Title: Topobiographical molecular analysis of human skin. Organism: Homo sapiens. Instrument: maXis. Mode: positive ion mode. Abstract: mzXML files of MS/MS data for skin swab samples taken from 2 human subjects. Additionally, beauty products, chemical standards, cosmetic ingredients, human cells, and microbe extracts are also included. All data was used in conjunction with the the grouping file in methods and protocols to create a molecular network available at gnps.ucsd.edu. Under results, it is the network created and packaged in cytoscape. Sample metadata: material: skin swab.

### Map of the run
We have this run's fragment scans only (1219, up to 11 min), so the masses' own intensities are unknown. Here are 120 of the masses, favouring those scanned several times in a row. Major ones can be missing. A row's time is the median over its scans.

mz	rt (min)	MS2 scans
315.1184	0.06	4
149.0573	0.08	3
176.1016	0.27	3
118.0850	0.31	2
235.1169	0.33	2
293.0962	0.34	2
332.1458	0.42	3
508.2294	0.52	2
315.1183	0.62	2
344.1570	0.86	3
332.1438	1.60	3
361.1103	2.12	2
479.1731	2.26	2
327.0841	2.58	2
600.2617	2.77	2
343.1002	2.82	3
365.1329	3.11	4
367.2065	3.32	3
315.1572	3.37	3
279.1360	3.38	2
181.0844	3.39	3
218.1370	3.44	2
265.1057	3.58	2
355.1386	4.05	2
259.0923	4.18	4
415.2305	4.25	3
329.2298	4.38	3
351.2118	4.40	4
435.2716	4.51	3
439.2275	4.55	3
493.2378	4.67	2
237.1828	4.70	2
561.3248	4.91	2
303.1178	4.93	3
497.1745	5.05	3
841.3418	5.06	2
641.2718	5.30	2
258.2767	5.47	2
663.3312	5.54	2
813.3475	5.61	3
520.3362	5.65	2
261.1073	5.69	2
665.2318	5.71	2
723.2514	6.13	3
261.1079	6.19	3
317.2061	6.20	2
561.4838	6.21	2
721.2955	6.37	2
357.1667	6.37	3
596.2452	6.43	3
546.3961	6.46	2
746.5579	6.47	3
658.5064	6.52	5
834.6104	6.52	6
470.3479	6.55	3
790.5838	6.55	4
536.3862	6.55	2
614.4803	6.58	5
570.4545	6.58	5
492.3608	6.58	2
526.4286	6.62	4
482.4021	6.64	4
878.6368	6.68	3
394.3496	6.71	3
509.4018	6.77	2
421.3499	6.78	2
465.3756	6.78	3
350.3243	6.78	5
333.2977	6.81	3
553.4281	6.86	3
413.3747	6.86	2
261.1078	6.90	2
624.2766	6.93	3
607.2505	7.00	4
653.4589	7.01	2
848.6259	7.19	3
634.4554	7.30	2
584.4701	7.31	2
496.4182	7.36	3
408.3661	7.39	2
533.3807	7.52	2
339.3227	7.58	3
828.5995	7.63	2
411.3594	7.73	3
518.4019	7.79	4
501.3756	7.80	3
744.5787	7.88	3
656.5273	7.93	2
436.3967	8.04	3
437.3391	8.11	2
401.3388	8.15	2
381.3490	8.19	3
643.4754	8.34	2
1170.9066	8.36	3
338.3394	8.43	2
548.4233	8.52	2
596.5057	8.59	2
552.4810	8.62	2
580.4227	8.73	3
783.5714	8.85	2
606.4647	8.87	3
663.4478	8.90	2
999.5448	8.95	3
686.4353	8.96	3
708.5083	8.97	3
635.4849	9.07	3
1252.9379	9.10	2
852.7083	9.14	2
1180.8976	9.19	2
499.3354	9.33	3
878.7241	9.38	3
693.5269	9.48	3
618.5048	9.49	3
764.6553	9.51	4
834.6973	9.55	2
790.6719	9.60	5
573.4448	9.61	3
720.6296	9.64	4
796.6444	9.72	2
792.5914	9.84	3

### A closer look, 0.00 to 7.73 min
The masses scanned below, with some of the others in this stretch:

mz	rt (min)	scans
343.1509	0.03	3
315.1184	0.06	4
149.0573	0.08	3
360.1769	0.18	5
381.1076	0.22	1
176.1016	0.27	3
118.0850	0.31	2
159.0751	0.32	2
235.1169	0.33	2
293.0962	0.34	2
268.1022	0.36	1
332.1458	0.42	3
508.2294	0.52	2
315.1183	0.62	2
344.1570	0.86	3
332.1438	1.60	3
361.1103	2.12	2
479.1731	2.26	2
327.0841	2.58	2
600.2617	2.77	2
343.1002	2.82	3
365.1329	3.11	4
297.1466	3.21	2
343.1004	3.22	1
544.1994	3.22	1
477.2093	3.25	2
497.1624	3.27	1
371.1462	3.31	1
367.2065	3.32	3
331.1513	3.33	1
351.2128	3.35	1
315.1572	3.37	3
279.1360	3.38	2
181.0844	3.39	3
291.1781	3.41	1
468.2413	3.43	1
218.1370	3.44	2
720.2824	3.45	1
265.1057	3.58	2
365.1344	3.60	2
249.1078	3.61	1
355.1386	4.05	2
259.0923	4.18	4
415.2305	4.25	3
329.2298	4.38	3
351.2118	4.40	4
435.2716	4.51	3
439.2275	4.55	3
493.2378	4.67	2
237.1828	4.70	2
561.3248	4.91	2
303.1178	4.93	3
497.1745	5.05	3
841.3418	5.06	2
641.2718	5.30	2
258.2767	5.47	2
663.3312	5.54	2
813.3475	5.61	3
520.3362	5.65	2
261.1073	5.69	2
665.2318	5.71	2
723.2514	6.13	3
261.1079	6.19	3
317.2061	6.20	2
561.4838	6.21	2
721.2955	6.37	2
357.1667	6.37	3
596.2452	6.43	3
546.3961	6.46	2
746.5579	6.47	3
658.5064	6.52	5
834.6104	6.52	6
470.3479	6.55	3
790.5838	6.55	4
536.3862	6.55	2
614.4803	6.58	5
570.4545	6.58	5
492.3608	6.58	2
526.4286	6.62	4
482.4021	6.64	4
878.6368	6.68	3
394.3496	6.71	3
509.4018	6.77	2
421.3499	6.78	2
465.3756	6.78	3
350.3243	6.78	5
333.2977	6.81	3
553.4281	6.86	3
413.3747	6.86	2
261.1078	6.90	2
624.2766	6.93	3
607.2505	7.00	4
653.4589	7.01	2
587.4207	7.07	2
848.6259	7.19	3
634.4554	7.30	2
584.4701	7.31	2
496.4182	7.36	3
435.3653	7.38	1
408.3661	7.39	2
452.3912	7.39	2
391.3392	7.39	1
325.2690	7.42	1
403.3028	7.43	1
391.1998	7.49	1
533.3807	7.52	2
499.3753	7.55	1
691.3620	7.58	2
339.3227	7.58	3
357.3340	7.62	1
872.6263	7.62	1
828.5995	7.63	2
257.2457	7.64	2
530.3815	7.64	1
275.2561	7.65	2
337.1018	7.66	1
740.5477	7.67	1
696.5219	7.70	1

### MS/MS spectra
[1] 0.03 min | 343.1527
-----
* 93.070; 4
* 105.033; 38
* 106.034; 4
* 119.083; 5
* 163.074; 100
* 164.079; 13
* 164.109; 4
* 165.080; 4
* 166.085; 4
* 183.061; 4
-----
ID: Likely Di(propylene glycol) dibenzoate, CC(COCC(C)OC(=O)c1ccccc1)OC(=O)c1ccccc1 or a close isomer (C20H22O5, [M+H]+). Estimated probability 0.82.
Assigned peaks: m/z 93.070 C7H9+ | m/z 105.033 C7H5O+ | m/z 119.083 C9H11+ | m/z 163.074 C10H11O2+
Possible structures for C20H22O5 [M+H]+ (probability): Di(propylene glycol) dibenzoate, CC(COCC(C)OC(=O)c1ccccc1)OC(=O)c1ccccc1 (0.30) | 2-(2-benzoyloxypropoxy)propyl benzoate, CC(COC(=O)c1ccccc1)OCC(C)OC(=O)c1ccccc1 (0.11) | 3-(3-benzoyloxypropoxy)propyl benzoate, O=C(OCCCOCCCOC(=O)c1ccccc1)c1ccccc1 (0.10) | 2-(1-benzoyloxypropan-2-yloxy)propyl benzoate, CC(COC(=O)c1ccccc1)OC(C)COC(=O)c1ccccc1 (0.09) | something else (0.40)

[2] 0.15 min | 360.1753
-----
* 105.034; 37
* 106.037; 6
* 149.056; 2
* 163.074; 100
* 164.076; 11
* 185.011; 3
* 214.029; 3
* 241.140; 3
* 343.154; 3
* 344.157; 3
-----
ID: Likely Di(propylene glycol) dibenzoate, CC(COCC(C)OC(=O)c1ccccc1)OC(=O)c1ccccc1 or a close isomer (C20H22O5, [M+NH4]+). Estimated probability 0.82.
Assigned peaks: m/z 105.034 C7H5O+ | m/z 163.074 C10H11O2+
Possible structures for C20H22O5 [M+NH4]+ (probability): Di(propylene glycol) dibenzoate, CC(COCC(C)OC(=O)c1ccccc1)OC(=O)c1ccccc1 (0.31) | 2-(2-benzoyloxypropoxy)propyl benzoate, CC(COC(=O)c1ccccc1)OCC(C)OC(=O)c1ccccc1 (0.14) | 2-(1-benzoyloxypropan-2-yloxy)propyl benzoate, CC(COC(=O)c1ccccc1)OC(C)COC(=O)c1ccccc1 (0.06) | 3-(3-benzoyloxypropoxy)propyl benzoate, O=C(OCCCOCCCOC(=O)c1ccccc1)c1ccccc1 (0.04) | something else (0.45)

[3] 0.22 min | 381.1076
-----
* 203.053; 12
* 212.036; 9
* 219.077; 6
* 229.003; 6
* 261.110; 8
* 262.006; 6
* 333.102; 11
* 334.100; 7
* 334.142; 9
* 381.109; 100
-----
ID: Comes out with scan 2, and together they fit one molecule, C20H22O5, as [M+NH4]+ there and [M+K]+ here. That would make the ion C20H22KO5+.

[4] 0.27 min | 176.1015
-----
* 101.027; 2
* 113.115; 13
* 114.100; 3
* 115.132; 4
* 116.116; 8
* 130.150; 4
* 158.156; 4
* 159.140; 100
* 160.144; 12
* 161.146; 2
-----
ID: Composition C6H14N3O3+; not identified further. This scan alone may not settle the call. Much of the strong signal is not assigned to this ion.

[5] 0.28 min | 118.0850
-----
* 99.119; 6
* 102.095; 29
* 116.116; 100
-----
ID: Composition C5H12NO2+; not identified further. This scan alone may not settle the call.

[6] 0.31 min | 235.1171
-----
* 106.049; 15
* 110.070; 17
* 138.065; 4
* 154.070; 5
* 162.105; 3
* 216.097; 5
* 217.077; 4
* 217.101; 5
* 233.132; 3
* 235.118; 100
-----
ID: Tentative composition C11H15N4O2+. This scan alone may not settle the call.

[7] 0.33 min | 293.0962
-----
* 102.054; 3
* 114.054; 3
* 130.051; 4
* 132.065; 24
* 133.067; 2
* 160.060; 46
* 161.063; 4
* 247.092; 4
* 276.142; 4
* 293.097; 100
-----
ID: Likely EDTA, O=C(O)CN(CCN(CC(=O)O)CC(=O)O)CC(=O)O (C10H16N2O8, [M+H]+). Estimated probability 0.88. Class: Carboxylic acids and derivatives.
Assigned peaks: m/z 102.054 C4H8NO2+ | m/z 114.054 C5H8NO2+ | m/z 132.065 C5H10NO3+ | m/z 160.060 C6H10NO4+ from *CCN(CC(=O)O)CC(=O)O | m/z 247.092 C9H15N2O6+ loss of CH2O2 | m/z 293.097 C10H17N2O8+ precursor
Possible structures for C10H16N2O8 [M+H]+ (probability): EDTA, O=C(O)CN(CCN(CC(=O)O)CC(=O)O)CC(=O)O (0.88) | something else (0.12)

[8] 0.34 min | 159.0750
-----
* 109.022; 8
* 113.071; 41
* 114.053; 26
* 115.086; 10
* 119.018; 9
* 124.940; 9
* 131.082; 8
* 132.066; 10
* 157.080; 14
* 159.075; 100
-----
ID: Tentative composition C6H11N2O3+.

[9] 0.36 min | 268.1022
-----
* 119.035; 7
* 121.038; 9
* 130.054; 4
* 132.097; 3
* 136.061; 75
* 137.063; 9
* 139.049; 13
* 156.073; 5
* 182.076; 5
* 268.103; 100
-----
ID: Ion C10H14N5O4+, likely [M+H]+ of C10H13N5O4; structure open. Estimated probability 0.86.
Assigned peaks: m/z 121.038 C6H5N2O+ | m/z 136.061 C5H6N5+ | m/z 139.049 C6H7N2O2+ | m/z 268.103 C10H14N5O4+ precursor
Possible structures for C10H13N5O4 [M+H]+ (probability): Adenosine, Nc1ncnc2c1ncn2C1OC(CO)C(O)C1O (0.25) | something else (0.75)

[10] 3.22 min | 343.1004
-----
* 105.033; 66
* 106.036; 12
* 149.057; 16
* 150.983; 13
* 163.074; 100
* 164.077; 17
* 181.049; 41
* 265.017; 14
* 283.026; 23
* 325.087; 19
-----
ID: Ion C15H19O9+, likely [M+H-H2O]+ of C15H20O10; structure open. This scan alone may not settle the call. Estimated probability 0.74.
Assigned peaks: m/z 105.033 C7H5O+ | m/z 163.074 C10H11O2+ | m/z 181.049 C9H9O4+ | m/z 325.087 C15H17O8+ loss of H2O
Possible structures for C15H20O10 [M+H-H2O]+ (probability): COc1cc(C(=O)OCC2OC(O)C(O)C(O)C2O)cc(OC)c1O (0.25) | Benzoic acid + 1O, 2MeO, O-Hex, COc1cc(C(=O)OC2OC(CO)C(O)C(O)C2O)cc(OC)c1O (0.07) | Glucosyringic acid, COc1cc(C(=O)O)cc(OC)c1OC1OC(CO)C(O)C(O)C1O (0.06) | something else (0.62)

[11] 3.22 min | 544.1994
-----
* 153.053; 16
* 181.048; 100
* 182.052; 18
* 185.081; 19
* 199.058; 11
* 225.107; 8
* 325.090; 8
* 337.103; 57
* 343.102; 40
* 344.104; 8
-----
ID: Tentatively COc1cc(C(=O)OCC2OC(Oc3cc(OC)c(OC)c(OC)c3)C(O)C(O)C2O)cc(OC)c1O or a related isomer (C24H30O13, [M+NH4]+). Estimated probability 0.52. Class: Tannins.
Assigned peaks: m/z 153.053 C8H9O3+ | m/z 181.048 C9H9O4+ | m/z 185.081 C9H13O4+ | m/z 199.058 C9H11O5+ | m/z 325.090 C15H17O8+ | m/z 343.102 C15H19O9+
Possible structures for C24H30O13 [M+NH4]+ (probability): COc1cc(C(=O)OCC2OC(Oc3cc(OC)c(OC)c(OC)c3)C(O)C(O)C2O)cc(OC)c1O (0.20) | COc1cc(C(=O)OCC2OC(Oc3c(OC)cc(CO)cc3OC)C(O)C(O)C2O)cc(OC)c1O (in silico) (0.06) | something else (0.74)

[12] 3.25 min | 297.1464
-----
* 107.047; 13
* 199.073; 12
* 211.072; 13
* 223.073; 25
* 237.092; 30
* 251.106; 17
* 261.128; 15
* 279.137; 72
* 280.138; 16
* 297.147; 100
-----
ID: Tentative composition C19H21O3+. Estimated probability 0.59.
Assigned peaks: m/z 107.047 C7H7O+ | m/z 199.073 C13H11O2+ loss of C6H10O | m/z 211.072 C14H11O2+ loss of C5H10O | m/z 223.073 C15H11O2+ loss of C4H10O | m/z 237.092 C16H13O2+ loss of C3H8O | m/z 251.106 C17H15O2+ loss of C2H6O | m/z 261.128 C19H17O+ loss of 2 H2O | m/z 279.137 C19H19O2+ loss of H2O | m/z 297.147 C19H21O3+ precursor

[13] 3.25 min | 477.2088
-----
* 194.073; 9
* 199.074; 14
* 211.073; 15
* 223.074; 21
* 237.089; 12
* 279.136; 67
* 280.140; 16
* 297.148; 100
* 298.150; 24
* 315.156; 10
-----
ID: Tentative composition C25H33O9+. Estimated probability 0.59.
Assigned peaks: m/z 199.074 C13H11O2+ | m/z 211.073 C14H11O2+ | m/z 223.074 C15H11O2+ | m/z 237.089 C16H13O2+ | m/z 279.136 C19H19O2+ | m/z 297.148 C19H21O3+ | m/z 315.156 C19H23O4+

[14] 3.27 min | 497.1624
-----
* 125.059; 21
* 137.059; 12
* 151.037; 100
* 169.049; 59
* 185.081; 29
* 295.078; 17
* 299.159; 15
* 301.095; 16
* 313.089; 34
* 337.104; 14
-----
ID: Tentative composition C23H29O12+. Estimated probability 0.59.
Assigned peaks: m/z 125.059 C7H9O2+ | m/z 137.059 C8H9O2+ | m/z 151.037 C8H7O3+ | m/z 169.049 C8H9O4+ | m/z 185.081 C9H13O4+ | m/z 295.078 C14H15O7+ | m/z 299.159 C19H23O3+ | m/z 313.089 C14H17O8+ | m/z 337.104 C20H17O5+
Possible structures for C23H28O12 [M+H]+ (probability): COc1cc(C(=O)OCC2OC(Oc3cc(OC)c(OC)c(OC)c3)C(O)C(O)C2O)ccc1O (0.15) | something else (0.85)

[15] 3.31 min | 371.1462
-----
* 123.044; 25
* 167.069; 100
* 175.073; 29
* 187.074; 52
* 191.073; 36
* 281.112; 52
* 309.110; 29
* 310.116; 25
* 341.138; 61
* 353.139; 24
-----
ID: Tentative composition C21H23O6+. This scan alone may not settle the call. Estimated probability 0.81.
Assigned peaks: m/z 123.044 C7H7O2+ | m/z 167.069 C9H11O3+ | m/z 175.073 C11H11O2+ | m/z 187.074 C12H11O2+ | m/z 309.110 C19H17O4+ loss of C2H6O2 | m/z 341.138 C20H21O5+ loss of CH2O | m/z 353.139 C21H21O5+ loss of H2O
Possible structures for C21H24O7 [M+H-H2O]+ (probability): Simulanol, COc1cc(C2Oc3c(OC)cc(C=CCO)cc3C2CO)cc(OC)c1O (0.14) | something else (0.86)

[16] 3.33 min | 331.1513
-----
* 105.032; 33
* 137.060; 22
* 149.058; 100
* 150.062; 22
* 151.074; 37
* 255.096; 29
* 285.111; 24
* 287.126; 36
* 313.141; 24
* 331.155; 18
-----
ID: Tentative composition C19H23O5+. This scan alone may not settle the call. Estimated probability 0.73.
Assigned peaks: m/z 105.032 C7H5O+ | m/z 137.060 C8H9O2+ | m/z 149.058 C9H9O2+ | m/z 151.074 C9H11O2+ | m/z 285.111 C17H17O4+ loss of C2H6O | m/z 287.126 C17H19O4+ loss of C2H4O | m/z 313.141 C19H21O4+ loss of H2O | m/z 331.155 C19H23O5+ precursor

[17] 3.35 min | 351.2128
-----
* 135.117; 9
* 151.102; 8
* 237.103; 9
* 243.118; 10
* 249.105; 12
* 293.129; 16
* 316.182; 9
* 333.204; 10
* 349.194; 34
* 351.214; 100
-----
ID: Tentative composition C20H31O5+. This scan alone may not settle the call.

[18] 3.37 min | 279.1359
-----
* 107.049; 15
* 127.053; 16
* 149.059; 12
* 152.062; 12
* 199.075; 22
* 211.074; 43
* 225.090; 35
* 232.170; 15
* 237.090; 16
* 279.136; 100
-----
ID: Tentative composition C19H19O2+. Possibly formed in the source. Estimated probability 0.81.
Assigned peaks: m/z 107.049 C7H7O+ | m/z 127.053 C10H7+ | m/z 149.059 C9H9O2+ | m/z 199.075 C13H11O2+ loss of C6H8 | m/z 211.074 C14H11O2+ loss of C5H8 | m/z 225.090 C15H13O2+ loss of C4H6 | m/z 237.090 C16H13O2+ loss of C3H6 | m/z 279.136 C19H19O2+ precursor

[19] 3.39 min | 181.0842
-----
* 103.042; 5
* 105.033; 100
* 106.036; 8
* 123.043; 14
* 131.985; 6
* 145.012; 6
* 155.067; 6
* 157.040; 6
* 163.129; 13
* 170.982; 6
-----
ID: Tentative composition C10H13O3+. Estimated probability 0.57.
Assigned peaks: m/z 105.033 C7H5O+ loss of C3H8O2 | m/z 123.043 C7H7O2+ loss of C3H6O
Possible structures for C10H12O3 [M+H]+ (probability): 2-hydroxypropyl benzoate, CC(O)COC(=O)c1ccccc1 (0.38) | something else (0.62)

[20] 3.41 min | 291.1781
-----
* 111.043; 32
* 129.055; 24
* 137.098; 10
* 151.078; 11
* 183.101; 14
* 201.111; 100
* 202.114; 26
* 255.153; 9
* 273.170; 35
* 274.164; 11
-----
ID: Tentative composition C14H27O6+. This ion alone may not settle the call. Estimated probability 0.57.
Assigned peaks: m/z 111.043 C6H7O2+ | m/z 129.055 C6H9O3+ | m/z 201.111 C10H17O4+ loss of C4H10O2 | m/z 273.170 C14H25O5+ loss of H2O

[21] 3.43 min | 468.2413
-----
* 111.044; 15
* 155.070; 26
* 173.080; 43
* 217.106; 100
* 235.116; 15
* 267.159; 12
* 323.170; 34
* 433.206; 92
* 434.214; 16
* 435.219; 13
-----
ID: Ion C20H38NO11+, likely [M+NH4]+ of C20H34O11; structure open. Estimated probability 0.90. Class: Carboxylic acids and derivatives.
Assigned peaks: m/z 111.044 C6H7O2+ | m/z 155.070 C8H11O3+ | m/z 173.080 C8H13O4+ | m/z 217.106 C10H17O5+ | m/z 235.116 C10H19O6+ | m/z 323.170 C14H27O8+ | m/z 433.206 C20H33O10+ loss of H2O + NH3
Possible structures for C20H34O11 [M+NH4]+ (probability): O=C(O)CCCCC(=O)OCCOCCOCCOCCOC(=O)CCCCC(=O)O (0.07) | O=C(CCCCC(=O)OCCOCCOC(=O)CCCCC(=O)OCCO)OCCO (in silico) (0.05) | something else (0.88)

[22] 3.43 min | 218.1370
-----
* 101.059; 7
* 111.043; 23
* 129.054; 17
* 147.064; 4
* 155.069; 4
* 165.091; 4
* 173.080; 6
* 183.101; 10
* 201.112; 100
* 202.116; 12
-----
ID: Tentative composition C10H20NO4+. Estimated probability 0.69.
Assigned peaks: m/z 101.059 C5H9O2+ | m/z 111.043 C6H7O2+ | m/z 129.054 C6H9O3+ loss of C4H11NO | m/z 165.091 C10H13O2+ loss of 2 H2O + NH3 | m/z 173.080 C8H13O4+ loss of C2H7N | m/z 183.101 C10H15O3+ loss of H2O + NH3 | m/z 201.112 C10H17O4+ loss of NH3

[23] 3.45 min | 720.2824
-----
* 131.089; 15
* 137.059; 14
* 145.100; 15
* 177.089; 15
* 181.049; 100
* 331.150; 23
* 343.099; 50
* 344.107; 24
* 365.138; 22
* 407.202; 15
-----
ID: Tentative composition C35H46NO15+. This scan alone may not settle the call. Estimated probability 0.72.
Assigned peaks: m/z 137.059 C8H9O2+ | m/z 145.100 C11H13+ | m/z 177.089 C11H13O2+ | m/z 181.049 C9H9O4+ | m/z 343.099 C15H19O9+ | m/z 407.202 C22H31O7+

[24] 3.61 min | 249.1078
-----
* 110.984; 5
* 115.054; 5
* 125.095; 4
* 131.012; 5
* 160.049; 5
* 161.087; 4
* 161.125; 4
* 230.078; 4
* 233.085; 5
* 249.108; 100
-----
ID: Composition C12H18NaO4+; not identified further. This ion alone may not settle the call.

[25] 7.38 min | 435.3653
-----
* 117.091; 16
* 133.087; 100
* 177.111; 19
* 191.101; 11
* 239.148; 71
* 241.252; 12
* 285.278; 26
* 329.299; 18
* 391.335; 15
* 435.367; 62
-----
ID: Ion C24H51O6+, likely [M+H]+ of C24H50O6; structure open. Estimated probability 0.75.
Assigned peaks: m/z 117.091 C6H13O2+ | m/z 239.148 C10H23O6+ | m/z 241.252 C16H33O+ | m/z 285.278 C18H37O2+ | m/z 329.299 C20H41O3+ | m/z 391.335 C22H47O5+ loss of C2H4O | m/z 435.367 C24H51O6+ precursor
Possible structures for C24H50O6 [M+H]+ (probability): CCCCCCCCCCCCCCOCCOCCOCCOCCOCCO (0.43) | CCCCCCCCOCCOCCOCCOCCOCCOCCCCCC (0.09) | something else (0.48)

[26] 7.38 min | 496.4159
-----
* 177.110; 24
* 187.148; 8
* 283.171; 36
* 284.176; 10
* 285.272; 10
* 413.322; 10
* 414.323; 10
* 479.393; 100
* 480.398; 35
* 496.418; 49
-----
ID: Ion C26H58NO7+, likely [M+NH4]+ of C26H54O7; structure open. Estimated probability 0.92. Class: Organooxygen compounds. This scan alone may not settle the call.
Assigned peaks: m/z 187.148 C14H19+ | m/z 283.171 C12H27O7+ | m/z 479.393 C26H55O7+ loss of NH3 | m/z 496.418 C26H58NO7+ precursor
Possible structures for C26H54O7 [M+NH4]+ (probability): 3,6,9,12,15,18-Hexaoxadotriacontan-1-ol, CCCCCCCCCCCCCCOCCOCCOCCOCCOCCOCCO (0.47) | something else (0.53)

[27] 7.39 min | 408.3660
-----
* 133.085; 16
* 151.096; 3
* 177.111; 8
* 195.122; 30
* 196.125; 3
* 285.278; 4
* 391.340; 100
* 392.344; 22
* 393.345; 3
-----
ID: Tentatively 2-[2-[2-(2-tetradecoxyethoxy)ethoxy]ethoxy]ethanol, CCCCCCCCCCCCCCOCCOCCOCCOCCO or a related isomer (C22H46O5, [M+NH4]+). Estimated probability 0.62.
Assigned peaks: m/z 195.122 C8H19O5+ | m/z 391.340 C22H47O5+ loss of NH3

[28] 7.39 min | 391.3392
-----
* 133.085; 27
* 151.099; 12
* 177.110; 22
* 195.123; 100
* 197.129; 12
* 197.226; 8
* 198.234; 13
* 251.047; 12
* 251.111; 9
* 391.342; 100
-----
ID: Comes out with scan 27, and the two masses fit one molecule, C22H46O5, as [M+NH4]+ there and [M+H]+ here. The ion is then C22H47O5+.
Assigned peaks: m/z 195.123 C8H19O5+ | m/z 197.226 C14H29+ | m/z 391.342 C22H47O5+ precursor
Possible structures for C22H46O5 [M+H]+ (probability): 2-[2-[2-(2-tetradecoxyethoxy)ethoxy]ethoxy]ethanol, CCCCCCCCCCCCCCOCCOCCOCCOCCO (0.38) | 2-[2-[2-(2-tetradecan-6-yloxyethoxy)ethoxy]ethoxy]ethanol, CCCCCCCCC(CCCCC)OCCOCCOCCOCCO (0.06) | 2-[2-[2-(2-tetradecan-7-yloxyethoxy)ethoxy]ethoxy]ethanol, CCCCCCCC(CCCCCC)OCCOCCOCCOCCO (0.05) | something else (0.51)

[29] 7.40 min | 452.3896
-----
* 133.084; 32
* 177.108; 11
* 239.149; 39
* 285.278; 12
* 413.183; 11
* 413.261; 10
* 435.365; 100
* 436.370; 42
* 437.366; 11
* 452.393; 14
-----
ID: Appears at about the same time as scan 25, and the two masses fit one molecule, C24H50O6, as [M+H]+ there and [M+NH4]+ here. That would make the ion C24H54NO6+.
Assigned peaks: m/z 239.149 C10H23O6+ | m/z 435.365 C24H51O6+ loss of NH3 | m/z 452.393 C24H54NO6+ precursor
Possible structures for C24H50O6 [M+NH4]+ (probability): CCCCCCCCCCCCCCOCCOCCOCCOCCOCCO (0.47) | something else (0.53)

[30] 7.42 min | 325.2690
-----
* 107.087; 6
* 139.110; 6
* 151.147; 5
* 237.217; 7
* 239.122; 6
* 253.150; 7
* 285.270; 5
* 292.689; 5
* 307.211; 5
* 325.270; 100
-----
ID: Tentative composition C18H38NaO3+. This ion alone may not settle the call.

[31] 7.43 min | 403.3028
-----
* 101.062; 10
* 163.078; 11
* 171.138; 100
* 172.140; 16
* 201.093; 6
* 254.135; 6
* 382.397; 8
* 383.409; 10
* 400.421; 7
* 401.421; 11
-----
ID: Tentatively Triethylene glycol bis(2-ethylhexanoate), CCCCC(CC)C(=O)OCCOCCOCCOC(=O)C(CC)CCCC or a related isomer (C22H42O6, [M+H]+). Estimated probability 0.58.
Assigned peaks: m/z 171.138 C10H19O2+
Possible structures for C22H42O6 [M+H]+ (probability): Triethylene glycol bis(2-ethylhexanoate), CCCCC(CC)C(=O)OCCOCCOCCOC(=O)C(CC)CCCC (0.15) | something else (0.85)

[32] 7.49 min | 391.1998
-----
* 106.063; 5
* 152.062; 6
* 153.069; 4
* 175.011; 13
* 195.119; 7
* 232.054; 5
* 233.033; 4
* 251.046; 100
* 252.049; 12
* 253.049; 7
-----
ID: Likely Isodecyl diphenyl phosphate, CC(C)CCCCCCCOP(=O)(Oc1ccccc1)Oc1ccccc1 or a close isomer (C22H31O4P, [M+H]+). Estimated probability 0.75.
Assigned peaks: m/z 153.069 C12H9+ | m/z 233.033 C12H10O3P+ | m/z 251.046 C12H12O4P+
Possible structures for C22H31O4P [M+H]+ (probability): Isodecyl diphenyl phosphate, CC(C)CCCCCCCOP(=O)(Oc1ccccc1)Oc1ccccc1 (0.43) | decyl diphenyl phosphate, CCCCCCCCCCOP(=O)(Oc1ccccc1)Oc1ccccc1 (0.14) | 3,7-dimethyloctyl diphenyl phosphate, CC(C)CCCC(C)CCOP(=O)(Oc1ccccc1)Oc1ccccc1 (0.05) | diphenyl 2-propylheptyl phosphate, CCCCCC(CCC)COP(=O)(Oc1ccccc1)Oc1ccccc1 (0.03) | something else (0.35)

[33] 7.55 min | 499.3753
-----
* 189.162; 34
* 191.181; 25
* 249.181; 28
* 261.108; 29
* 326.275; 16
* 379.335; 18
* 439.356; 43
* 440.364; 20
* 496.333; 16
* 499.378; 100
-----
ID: Tentative composition C32H51O4+. This scan alone may not settle the call. Estimated probability 0.85.
Assigned peaks: m/z 189.162 C14H21+ | m/z 249.181 C16H25O2+ | m/z 261.108 C15H17O4+ | m/z 379.335 C28H43+ | m/z 439.356 C30H47O2+ loss of C2H4O2 | m/z 499.378 C32H51O4+ precursor

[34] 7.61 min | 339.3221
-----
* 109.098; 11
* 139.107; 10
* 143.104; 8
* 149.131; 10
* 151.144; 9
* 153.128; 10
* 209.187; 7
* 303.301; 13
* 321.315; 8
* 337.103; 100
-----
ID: Tentative composition C22H43O2+. This scan alone may not settle the call. Much of the strong signal is not assigned to this ion.

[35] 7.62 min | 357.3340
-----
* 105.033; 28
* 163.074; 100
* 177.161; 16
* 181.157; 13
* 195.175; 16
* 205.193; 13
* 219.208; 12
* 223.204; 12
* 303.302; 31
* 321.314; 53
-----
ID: Ion C22H45O3+, likely [M+H]+ of C22H44O3; structure open.

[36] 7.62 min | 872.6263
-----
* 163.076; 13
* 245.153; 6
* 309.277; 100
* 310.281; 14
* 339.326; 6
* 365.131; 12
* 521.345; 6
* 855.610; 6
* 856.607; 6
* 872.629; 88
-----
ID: Ion C44H90NO15+, likely [M+NH4]+ of C44H86O15; structure open. This scan alone may not settle the call. Estimated probability 0.75.
Assigned peaks: m/z 163.076 C10H11O2+ | m/z 245.153 C16H21O2+ | m/z 309.277 C20H37O2+ | m/z 339.326 C22H43O2+ | m/z 872.629 C44H90NO15+ precursor
Possible structures for C44H86O15 [M+NH4]+ (probability): CCCCCCCCC=CCCCCCCCC(=O)OCCOCCOCCOCCOCCOCCOCCOCCOCCOCCOCCOCCOCCO (in silico) (0.14) | something else (0.86)

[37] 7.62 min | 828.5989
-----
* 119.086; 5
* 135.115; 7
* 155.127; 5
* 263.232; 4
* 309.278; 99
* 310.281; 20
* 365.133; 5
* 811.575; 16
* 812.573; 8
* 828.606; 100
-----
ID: Tentatively CCCCCCCCC=CCCCCCCCC(=O)OCCOCCOCCOCCOCCOCCOCCOCCOCCOCCOCCOCCO or a related isomer (C42H82O14, [M+NH4]+). This scan alone may not settle the call. Estimated probability 0.51.
Assigned peaks: m/z 119.086 C9H11+ | m/z 135.115 C10H15+ | m/z 309.278 C20H37O2+ | m/z 811.575 C42H83O14+ loss of NH3 | m/z 812.573 C41H82NO14+ loss of CH4 | m/z 828.606 C42H86NO14+ precursor

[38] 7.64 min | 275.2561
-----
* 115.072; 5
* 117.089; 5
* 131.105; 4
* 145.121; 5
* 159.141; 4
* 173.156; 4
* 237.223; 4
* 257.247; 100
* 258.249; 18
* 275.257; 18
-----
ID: Ion C16H35O3+, likely [M+H]+ of C16H34O3; structure open. Estimated probability 0.70.
Assigned peaks: m/z 117.089 C6H13O2+ | m/z 145.121 C8H17O2+ | m/z 257.247 C16H33O2+ loss of H2O | m/z 275.257 C16H35O3+ precursor

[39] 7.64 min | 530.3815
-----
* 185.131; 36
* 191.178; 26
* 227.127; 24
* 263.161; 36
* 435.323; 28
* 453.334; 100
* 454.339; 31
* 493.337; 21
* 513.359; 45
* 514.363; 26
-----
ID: Tentative composition C32H52NO5+. Estimated probability 0.68.
Assigned peaks: m/z 185.131 C14H17+ | m/z 191.178 C14H23+ | m/z 227.127 C12H19O4+ | m/z 263.161 C16H23O3+ | m/z 435.323 C30H43O2+ | m/z 453.334 C30H45O3+ loss of C2H7NO2 | m/z 513.359 C32H49O5+ loss of NH3

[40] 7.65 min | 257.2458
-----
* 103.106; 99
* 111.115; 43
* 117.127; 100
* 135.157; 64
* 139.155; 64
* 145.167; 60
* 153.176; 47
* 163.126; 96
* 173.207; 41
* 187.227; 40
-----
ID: Tentative composition C16H33O2+. This scan alone may not settle the call. Much of the strong signal is not assigned to this ion.

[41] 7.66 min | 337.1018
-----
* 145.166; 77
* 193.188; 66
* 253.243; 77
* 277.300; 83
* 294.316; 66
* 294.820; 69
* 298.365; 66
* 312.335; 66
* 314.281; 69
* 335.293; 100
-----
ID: Tentative composition C18H18NaO5+. This ion alone may not settle the call.

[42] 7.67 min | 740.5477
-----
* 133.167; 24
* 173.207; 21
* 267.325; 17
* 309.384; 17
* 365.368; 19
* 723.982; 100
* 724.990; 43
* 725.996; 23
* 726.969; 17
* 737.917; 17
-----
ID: Composition C38H78NO12+; not identified further. This scan alone may not settle the call.

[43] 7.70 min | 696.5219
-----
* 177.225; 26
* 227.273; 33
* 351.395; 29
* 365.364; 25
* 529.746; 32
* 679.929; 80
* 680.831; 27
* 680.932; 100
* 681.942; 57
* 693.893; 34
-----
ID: Composition C36H74NO11+; not identified further. This scan alone may not settle the call.

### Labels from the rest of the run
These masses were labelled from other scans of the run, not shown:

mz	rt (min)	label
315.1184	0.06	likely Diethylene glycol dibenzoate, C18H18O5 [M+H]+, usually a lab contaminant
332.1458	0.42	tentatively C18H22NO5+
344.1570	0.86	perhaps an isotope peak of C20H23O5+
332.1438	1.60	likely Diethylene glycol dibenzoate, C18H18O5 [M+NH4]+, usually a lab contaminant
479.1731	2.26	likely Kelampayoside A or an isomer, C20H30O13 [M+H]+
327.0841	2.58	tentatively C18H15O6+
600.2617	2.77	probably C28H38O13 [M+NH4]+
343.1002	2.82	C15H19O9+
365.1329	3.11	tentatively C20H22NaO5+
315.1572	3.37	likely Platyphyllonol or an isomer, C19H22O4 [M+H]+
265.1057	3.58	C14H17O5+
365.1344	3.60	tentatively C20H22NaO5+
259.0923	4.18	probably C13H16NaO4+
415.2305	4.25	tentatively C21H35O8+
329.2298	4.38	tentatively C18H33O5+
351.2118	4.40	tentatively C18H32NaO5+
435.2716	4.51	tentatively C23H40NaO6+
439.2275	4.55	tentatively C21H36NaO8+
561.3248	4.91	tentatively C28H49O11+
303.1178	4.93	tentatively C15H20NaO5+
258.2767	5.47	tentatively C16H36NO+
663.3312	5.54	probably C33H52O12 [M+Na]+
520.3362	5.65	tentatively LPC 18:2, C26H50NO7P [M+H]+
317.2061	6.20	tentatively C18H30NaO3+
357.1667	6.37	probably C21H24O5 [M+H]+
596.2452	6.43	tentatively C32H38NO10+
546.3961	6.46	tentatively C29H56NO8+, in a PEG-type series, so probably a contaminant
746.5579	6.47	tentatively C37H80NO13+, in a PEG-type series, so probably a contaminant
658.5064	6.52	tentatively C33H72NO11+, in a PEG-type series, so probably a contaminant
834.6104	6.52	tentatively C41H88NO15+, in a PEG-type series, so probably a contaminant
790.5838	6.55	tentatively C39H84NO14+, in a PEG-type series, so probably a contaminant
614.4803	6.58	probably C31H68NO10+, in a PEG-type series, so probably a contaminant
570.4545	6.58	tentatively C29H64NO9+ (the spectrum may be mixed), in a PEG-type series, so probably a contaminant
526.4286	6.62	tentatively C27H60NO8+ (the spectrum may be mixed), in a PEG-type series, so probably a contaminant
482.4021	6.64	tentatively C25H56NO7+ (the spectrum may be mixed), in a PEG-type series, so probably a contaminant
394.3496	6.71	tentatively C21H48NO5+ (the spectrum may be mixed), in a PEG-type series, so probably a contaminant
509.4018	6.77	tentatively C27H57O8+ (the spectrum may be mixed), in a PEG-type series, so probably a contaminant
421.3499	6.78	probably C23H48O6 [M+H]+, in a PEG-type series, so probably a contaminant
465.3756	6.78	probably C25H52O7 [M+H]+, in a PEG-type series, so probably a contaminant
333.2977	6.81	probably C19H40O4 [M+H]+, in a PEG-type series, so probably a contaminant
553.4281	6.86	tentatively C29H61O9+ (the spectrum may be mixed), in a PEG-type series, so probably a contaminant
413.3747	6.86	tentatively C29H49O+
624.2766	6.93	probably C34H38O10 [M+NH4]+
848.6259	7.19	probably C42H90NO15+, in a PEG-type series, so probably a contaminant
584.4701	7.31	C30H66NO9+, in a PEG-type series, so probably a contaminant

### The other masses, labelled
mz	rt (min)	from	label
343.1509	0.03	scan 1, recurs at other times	likely Di(propylene glycol) dibenzoate or an isomer, C20H22O5 [M+H]+, usually a lab contaminant (perhaps background, or a peak's tail)
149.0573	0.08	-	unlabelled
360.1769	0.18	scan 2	likely Di(propylene glycol) dibenzoate or an isomer, C20H22O5 [M+NH4]+, usually a lab contaminant
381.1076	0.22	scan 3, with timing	probably [M+K]+ of the molecule that gives 360.1769 (likely Di(propylene glycol) dibenzoate or an isomer), usually a lab contaminant
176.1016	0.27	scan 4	probably C6H14N3O3+ (the spectrum may be mixed)
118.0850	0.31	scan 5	probably C5H12NO2+
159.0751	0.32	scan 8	tentatively C6H11N2O3+
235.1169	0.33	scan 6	tentatively C11H15N4O2+
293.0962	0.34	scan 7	likely EDTA, C10H16N2O8 [M+H]+, usually a lab contaminant
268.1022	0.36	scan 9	probably C10H13N5O4 [M+H]+
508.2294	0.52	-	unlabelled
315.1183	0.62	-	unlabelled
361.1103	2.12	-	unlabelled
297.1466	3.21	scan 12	tentatively C19H21O3+
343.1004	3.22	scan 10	probably C15H20O10 [M+H-H2O]+
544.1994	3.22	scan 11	tentatively COc1cc(C(=O)OCC2OC(Oc3cc(OC)c(OC)c(OC)c3)C(O)C(O)C2O)cc(OC)c1O or an isomer, C24H30O13 [M+NH4]+
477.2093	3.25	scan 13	tentatively C25H33O9+
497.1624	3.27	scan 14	tentatively C23H29O12+
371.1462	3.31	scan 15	tentatively C21H23O6+
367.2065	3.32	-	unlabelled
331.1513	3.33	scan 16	tentatively C19H23O5+
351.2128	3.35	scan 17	tentatively C20H31O5+
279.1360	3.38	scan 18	tentatively C19H19O2+
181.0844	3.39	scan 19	tentatively C10H13O3+
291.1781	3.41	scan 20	tentatively C14H27O6+
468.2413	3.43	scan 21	probably C20H34O11 [M+NH4]+
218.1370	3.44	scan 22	tentatively C10H20NO4+
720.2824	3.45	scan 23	tentatively C35H46NO15+
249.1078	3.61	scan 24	probably C12H18NaO4+
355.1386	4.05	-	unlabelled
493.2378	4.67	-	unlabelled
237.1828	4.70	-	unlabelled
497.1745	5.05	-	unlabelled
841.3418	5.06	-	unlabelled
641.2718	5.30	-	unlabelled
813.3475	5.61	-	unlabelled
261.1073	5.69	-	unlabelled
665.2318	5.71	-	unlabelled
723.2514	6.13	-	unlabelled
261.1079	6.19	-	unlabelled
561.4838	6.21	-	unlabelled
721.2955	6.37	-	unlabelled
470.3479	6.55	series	likely an ethoxylated polymer, in a series 44.026 Da apart in neutral mass
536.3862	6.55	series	likely an ethoxylated polymer, in a series 44.026 Da apart in neutral mass
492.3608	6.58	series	likely an ethoxylated polymer, in a series 44.026 Da apart in neutral mass
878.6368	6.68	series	likely an ethoxylated polymer, in a series 44.026 Da apart in neutral mass
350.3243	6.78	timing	probably [M+NH4]+ of the molecule that gives 333.2977 (C19H40O4), in a PEG-type series, so probably a contaminant
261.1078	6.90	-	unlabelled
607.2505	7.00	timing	probably [M+H]+ of the molecule that gives 624.2766 (C34H38O10)
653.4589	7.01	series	likely an ethoxylated polymer, in a series 44.026 Da apart in neutral mass
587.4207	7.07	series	likely an ethoxylated polymer, in a series 44.026 Da apart in neutral mass
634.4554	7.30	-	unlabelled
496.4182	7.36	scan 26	probably C26H54O7 [M+NH4]+, in a PEG-type series, so probably a contaminant
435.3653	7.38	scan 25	probably C24H50O6 [M+H]+
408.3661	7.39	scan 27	tentatively 2-[2-[2-(2-tetradecoxyethoxy)ethoxy]ethoxy]ethanol or an isomer, C22H46O5 [M+NH4]+, usually a lab contaminant
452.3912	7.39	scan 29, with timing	probably [M+NH4]+ of the molecule that gives 435.3653 (C24H50O6)
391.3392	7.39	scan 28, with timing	probably [M+H]+ of the molecule that gives 408.3661 (C22H46O5), usually a lab contaminant
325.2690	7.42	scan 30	tentatively C18H38NaO3+
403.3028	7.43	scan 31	tentatively Triethylene glycol bis(2-ethylhexanoate) or an isomer, C22H42O6 [M+H]+, usually a lab contaminant
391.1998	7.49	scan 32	likely Isodecyl diphenyl phosphate or an isomer, C22H31O4P [M+H]+, usually a lab contaminant
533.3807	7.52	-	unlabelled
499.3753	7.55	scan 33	tentatively C32H51O4+
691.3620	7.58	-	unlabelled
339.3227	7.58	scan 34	tentatively C22H43O2+ (the spectrum may be mixed)
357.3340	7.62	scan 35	probably C22H44O3 [M+H]+
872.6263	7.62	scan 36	probably C44H86O15 [M+NH4]+
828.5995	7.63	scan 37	tentatively CCCCCCCCC=CCCCCCCCC(=O)OCCOCCOCCOCCOCCOCCOCCOCCOCCOCCOCCOCCO or an isomer, C42H82O14 [M+NH4]+, usually a lab contaminant
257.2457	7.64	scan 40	tentatively C16H33O2+ (the spectrum may be mixed)
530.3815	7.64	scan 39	tentatively C32H52NO5+
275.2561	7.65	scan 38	probably C16H34O3 [M+H]+
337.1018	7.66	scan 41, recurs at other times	tentatively C18H18NaO5+ (perhaps background, or a peak's tail)
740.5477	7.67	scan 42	probably C38H78NO12+
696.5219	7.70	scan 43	probably C36H74NO11+

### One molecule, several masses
- At 0.18 min, 2 masses probably come from one molecule, likely Di(propylene glycol) dibenzoate or an isomer (C20H22O5), usually a lab contaminant: 360.1769 [M+NH4]+ and 381.1076 [M+K]+.
- At 6.81 min, 2 masses probably come from one molecule, C19H40O4, in a PEG-type series, so probably a contaminant: 333.2977 [M+H]+ and 350.3243 [M+NH4]+.
- At 6.93 min, 2 masses probably come from one molecule, C34H38O10: 624.2766 [M+NH4]+ and 607.2505 [M+H]+.
- At 7.38 min, 2 masses probably come from one molecule, C24H50O6: 435.3653 [M+H]+ and 452.3912 [M+NH4]+.
- At 7.39 min, 2 masses probably come from one molecule, tentatively 2-[2-[2-(2-tetradecoxyethoxy)ethoxy]ethoxy]ethanol or an isomer (C22H46O5), usually a lab contaminant: 408.3661 [M+NH4]+ and 391.3392 [M+H]+.